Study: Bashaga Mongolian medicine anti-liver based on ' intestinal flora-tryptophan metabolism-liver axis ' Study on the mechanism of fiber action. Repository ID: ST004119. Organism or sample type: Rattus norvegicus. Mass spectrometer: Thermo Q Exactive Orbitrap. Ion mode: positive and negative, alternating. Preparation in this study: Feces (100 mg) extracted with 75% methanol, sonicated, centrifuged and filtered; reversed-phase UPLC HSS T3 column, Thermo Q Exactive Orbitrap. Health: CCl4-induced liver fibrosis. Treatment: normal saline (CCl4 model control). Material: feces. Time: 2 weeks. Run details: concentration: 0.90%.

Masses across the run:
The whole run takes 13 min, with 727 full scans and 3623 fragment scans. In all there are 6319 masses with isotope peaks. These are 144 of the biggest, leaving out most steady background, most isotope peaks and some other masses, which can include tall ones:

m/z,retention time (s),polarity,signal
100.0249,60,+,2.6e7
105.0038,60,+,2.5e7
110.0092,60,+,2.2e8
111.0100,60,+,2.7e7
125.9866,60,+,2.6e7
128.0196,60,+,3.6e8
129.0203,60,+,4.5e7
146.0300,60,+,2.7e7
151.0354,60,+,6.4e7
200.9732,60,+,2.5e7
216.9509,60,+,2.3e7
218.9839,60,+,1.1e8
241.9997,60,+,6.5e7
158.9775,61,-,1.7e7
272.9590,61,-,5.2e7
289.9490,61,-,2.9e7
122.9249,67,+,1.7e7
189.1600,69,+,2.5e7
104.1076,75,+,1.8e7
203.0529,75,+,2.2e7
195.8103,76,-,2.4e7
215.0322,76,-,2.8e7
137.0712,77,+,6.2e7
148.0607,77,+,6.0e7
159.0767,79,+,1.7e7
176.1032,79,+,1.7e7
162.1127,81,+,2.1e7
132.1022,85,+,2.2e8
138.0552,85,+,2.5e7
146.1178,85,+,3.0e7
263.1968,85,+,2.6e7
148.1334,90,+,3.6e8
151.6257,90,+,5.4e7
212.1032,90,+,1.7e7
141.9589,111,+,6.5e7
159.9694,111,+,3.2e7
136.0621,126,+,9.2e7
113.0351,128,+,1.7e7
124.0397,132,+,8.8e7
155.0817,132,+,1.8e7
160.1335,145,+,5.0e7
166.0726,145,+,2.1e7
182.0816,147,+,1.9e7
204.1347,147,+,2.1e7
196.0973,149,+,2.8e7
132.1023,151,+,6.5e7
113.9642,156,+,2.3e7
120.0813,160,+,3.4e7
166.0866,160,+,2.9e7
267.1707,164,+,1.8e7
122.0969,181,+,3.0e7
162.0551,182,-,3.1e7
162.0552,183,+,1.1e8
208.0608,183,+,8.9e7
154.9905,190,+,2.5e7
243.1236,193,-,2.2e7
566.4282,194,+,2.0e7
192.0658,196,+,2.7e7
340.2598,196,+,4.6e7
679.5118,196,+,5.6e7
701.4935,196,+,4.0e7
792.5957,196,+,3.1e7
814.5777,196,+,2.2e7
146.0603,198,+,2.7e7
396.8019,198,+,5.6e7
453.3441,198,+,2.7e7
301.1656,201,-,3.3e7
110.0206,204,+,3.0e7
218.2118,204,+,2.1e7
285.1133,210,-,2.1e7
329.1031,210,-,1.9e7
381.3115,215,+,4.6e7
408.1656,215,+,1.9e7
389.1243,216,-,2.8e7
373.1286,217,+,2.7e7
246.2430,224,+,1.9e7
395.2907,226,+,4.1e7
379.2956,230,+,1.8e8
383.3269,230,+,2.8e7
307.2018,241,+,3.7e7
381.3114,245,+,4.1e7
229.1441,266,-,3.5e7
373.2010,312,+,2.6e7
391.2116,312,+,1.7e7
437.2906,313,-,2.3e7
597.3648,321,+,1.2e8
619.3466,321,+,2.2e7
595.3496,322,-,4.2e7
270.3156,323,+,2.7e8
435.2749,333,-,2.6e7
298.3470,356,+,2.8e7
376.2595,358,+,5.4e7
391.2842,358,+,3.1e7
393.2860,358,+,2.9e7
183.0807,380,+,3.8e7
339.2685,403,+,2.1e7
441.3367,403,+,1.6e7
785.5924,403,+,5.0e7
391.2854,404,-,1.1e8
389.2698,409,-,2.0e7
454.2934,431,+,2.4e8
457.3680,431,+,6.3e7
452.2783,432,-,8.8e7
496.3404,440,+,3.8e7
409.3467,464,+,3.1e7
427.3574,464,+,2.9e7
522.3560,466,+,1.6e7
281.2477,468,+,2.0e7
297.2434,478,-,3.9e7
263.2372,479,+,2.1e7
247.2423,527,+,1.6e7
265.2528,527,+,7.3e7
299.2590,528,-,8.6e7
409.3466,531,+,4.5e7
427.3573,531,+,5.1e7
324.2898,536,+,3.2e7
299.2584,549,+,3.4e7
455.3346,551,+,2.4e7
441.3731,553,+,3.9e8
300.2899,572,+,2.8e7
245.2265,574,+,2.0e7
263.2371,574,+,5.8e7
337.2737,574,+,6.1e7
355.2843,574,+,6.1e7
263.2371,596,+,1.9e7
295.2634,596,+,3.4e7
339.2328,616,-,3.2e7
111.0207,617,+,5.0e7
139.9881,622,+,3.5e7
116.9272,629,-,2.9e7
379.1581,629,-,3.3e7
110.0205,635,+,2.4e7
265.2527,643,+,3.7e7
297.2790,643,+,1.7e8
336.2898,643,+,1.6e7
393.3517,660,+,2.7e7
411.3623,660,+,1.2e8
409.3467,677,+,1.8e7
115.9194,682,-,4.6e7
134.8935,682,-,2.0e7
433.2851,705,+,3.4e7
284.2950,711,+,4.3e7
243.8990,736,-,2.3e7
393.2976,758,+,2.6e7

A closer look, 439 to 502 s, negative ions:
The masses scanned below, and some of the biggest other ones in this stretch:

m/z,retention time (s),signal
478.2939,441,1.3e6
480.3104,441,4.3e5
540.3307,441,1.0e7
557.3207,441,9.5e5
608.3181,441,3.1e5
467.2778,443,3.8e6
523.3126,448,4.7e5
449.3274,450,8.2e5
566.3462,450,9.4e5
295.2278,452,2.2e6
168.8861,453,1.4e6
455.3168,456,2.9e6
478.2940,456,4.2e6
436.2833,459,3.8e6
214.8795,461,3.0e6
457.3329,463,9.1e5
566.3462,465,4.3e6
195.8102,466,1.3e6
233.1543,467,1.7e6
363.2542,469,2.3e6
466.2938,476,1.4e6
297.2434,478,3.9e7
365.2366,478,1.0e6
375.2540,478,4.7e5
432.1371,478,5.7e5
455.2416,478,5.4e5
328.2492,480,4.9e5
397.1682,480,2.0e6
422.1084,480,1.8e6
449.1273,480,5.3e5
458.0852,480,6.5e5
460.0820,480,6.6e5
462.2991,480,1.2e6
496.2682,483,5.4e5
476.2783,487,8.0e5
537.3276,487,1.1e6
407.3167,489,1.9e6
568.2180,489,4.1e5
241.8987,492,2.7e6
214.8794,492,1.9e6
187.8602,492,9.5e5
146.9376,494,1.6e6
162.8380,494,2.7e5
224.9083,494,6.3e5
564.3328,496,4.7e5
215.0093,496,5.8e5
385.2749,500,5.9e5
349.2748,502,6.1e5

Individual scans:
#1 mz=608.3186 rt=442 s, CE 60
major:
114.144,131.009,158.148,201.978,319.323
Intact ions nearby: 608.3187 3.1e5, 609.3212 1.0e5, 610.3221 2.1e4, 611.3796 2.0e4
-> Ion formula probably C26H52NNaO11P-. This ion alone may not settle the call. Much of the strong signal is not assigned to this ion.

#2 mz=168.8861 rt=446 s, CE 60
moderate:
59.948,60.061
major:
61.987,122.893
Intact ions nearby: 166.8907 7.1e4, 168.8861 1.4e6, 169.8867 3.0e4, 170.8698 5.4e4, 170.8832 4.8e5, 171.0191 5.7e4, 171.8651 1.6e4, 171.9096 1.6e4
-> Reads as inorganic or metal-containing ion.

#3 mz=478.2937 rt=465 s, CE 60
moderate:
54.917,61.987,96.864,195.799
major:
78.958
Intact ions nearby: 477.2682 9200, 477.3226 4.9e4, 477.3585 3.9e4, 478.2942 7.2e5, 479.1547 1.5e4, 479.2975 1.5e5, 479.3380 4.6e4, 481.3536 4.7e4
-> Ion formula probably C23H45NO7P-. A better scan would help confirm this.

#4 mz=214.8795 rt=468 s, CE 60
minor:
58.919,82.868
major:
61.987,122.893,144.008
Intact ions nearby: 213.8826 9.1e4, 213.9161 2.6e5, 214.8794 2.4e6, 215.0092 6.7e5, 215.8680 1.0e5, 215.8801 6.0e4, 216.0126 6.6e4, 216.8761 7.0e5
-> Reads as inorganic or metal-containing ion. A better scan would help confirm this.

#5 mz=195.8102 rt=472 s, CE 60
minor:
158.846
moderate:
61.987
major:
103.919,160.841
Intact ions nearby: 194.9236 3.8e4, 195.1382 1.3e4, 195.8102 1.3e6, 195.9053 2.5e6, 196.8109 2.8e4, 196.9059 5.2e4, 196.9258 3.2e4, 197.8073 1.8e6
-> Reads as inorganic or metal-containing ion. A better scan would help confirm this. The spectrum may be mixed.

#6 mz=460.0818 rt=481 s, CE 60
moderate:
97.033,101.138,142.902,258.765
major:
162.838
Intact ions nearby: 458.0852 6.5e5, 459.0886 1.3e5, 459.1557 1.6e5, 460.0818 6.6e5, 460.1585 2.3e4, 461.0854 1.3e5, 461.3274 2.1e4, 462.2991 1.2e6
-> Reads as inorganic or metal-containing ion.

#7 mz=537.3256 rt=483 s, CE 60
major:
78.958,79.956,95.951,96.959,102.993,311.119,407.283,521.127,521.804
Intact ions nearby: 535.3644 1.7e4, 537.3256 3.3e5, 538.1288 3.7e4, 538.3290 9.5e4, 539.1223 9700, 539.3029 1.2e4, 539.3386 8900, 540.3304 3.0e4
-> Ion formula probably C30H49O6S-. The call may need more than this one scan.

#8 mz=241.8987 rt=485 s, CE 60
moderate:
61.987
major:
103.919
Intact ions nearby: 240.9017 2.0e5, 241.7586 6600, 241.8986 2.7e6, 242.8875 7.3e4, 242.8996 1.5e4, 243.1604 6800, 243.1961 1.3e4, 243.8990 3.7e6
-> Reads as inorganic or metal-containing ion.

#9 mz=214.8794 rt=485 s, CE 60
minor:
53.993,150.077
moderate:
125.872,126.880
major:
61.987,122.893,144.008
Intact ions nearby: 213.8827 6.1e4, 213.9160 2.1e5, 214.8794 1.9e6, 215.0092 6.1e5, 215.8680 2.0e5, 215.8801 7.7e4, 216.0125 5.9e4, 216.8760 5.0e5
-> Reads as inorganic or metal-containing ion. A better scan would help confirm this.

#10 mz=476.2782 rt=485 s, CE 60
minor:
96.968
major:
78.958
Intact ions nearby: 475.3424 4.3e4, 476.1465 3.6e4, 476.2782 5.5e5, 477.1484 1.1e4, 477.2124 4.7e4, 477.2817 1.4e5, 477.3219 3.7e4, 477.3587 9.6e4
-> Ion formula probably C23H43NO7P-. A better scan would help confirm this.

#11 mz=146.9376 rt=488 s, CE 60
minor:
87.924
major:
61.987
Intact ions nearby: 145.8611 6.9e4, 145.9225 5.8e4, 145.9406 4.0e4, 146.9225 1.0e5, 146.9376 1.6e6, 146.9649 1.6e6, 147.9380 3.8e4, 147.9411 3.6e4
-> Reads as inorganic or metal-containing ion. The spectrum may be mixed.

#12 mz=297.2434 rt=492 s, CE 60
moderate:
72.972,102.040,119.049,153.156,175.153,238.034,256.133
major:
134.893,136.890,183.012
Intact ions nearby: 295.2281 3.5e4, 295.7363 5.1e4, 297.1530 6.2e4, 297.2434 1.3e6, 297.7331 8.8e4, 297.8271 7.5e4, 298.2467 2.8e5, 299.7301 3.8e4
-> Ion formula probably C18H33O3-. A better scan would help confirm this. Much of the strong signal is not assigned to this ion.

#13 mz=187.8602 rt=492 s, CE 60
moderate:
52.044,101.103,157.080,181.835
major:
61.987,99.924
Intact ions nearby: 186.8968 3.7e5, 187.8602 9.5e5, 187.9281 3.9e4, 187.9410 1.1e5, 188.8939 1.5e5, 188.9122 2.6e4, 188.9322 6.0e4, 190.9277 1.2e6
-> Reads as inorganic or metal-containing ion.

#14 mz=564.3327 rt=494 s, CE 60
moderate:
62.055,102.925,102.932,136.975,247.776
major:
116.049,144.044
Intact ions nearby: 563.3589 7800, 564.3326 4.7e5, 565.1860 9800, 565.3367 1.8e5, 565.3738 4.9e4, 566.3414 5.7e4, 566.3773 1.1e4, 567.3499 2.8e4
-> Candidate ion formulas, none certain: C27H51NO9P-, score 0.15.

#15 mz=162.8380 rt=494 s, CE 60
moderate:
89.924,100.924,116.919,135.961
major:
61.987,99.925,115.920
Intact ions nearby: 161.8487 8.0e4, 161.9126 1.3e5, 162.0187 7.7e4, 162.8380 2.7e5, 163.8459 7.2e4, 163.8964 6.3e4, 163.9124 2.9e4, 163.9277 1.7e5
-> Reads as inorganic or metal-containing ion.

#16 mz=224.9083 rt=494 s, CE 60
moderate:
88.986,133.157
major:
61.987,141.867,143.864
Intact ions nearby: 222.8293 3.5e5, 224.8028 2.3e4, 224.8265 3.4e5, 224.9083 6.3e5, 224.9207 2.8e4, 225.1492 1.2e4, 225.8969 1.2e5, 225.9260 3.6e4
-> Reads as inorganic or metal-containing ion.

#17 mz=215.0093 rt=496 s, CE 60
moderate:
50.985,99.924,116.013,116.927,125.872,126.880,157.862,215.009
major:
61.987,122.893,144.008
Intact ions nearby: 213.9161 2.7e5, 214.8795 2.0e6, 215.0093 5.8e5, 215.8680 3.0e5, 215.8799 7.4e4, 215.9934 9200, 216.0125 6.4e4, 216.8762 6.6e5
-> Reads as inorganic or metal-containing ion. The spectrum may be mixed.

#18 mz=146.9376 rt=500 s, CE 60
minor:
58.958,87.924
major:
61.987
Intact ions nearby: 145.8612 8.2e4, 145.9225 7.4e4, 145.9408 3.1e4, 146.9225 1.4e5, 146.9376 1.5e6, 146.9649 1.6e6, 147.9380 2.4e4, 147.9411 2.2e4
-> Reads as inorganic or metal-containing ion. The spectrum may be mixed.

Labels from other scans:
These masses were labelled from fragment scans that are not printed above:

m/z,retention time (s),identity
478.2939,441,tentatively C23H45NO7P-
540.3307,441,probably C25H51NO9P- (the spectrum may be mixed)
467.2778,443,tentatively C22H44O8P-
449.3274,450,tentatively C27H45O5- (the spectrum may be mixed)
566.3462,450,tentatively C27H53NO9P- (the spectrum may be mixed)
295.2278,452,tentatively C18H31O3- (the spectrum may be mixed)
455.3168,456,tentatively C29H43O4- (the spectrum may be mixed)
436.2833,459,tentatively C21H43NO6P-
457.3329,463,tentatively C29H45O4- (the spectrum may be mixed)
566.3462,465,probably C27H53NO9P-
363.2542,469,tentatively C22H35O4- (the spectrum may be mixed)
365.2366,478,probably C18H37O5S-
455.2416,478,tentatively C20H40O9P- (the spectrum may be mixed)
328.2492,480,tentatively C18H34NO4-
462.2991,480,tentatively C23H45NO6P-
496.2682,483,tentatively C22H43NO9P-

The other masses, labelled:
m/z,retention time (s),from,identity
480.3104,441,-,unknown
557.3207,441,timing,probably [M+NO3]- of the molecule that gives 540.3307 (C24H50NO7P)
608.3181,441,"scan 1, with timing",probably [M+HCOO+HCOONa]- of the molecule that gives 540.3307 (C24H50NO7P)
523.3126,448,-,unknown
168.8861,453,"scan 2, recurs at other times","probably an inorganic or metal-containing ion (perhaps background, or a peak's tail)"
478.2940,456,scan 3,tentatively C23H45NO7P-
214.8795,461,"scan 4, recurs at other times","probably an inorganic or metal-containing ion (perhaps background, or a peak's tail)"
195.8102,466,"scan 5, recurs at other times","probably an inorganic or metal-containing ion (perhaps background, or a peak's tail)"
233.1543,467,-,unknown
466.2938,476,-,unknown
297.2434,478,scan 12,tentatively C18H33O3- (the spectrum may be mixed)
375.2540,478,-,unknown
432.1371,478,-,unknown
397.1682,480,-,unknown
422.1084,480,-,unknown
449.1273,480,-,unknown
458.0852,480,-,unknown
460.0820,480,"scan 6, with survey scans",probably an isotope peak of 458.0852
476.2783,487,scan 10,tentatively C23H43NO7P-
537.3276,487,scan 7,tentatively C30H49O6S-
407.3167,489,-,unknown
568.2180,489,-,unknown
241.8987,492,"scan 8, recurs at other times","probably an inorganic or metal-containing ion (perhaps background, or a peak's tail)"
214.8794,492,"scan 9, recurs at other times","probably an inorganic or metal-containing ion (perhaps background, or a peak's tail)"
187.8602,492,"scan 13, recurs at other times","probably an inorganic or metal-containing ion (perhaps background, or a peak's tail)"
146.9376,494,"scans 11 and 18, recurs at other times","probably an inorganic or metal-containing ion (perhaps background, or a peak's tail)"
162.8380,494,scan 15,probably an inorganic or metal-containing ion
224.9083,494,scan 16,probably an inorganic or metal-containing ion
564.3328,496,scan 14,unknown
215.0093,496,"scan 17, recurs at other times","probably an inorganic or metal-containing ion (perhaps background, or a peak's tail)"
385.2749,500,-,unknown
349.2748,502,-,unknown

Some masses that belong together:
- At 441 s, 3 masses probably come from one molecule, C24H50NO7P: 540.3307 [M+HCOO]-, 557.3207 [M+NO3]- and 608.3181 [M+HCOO+HCOONa]-.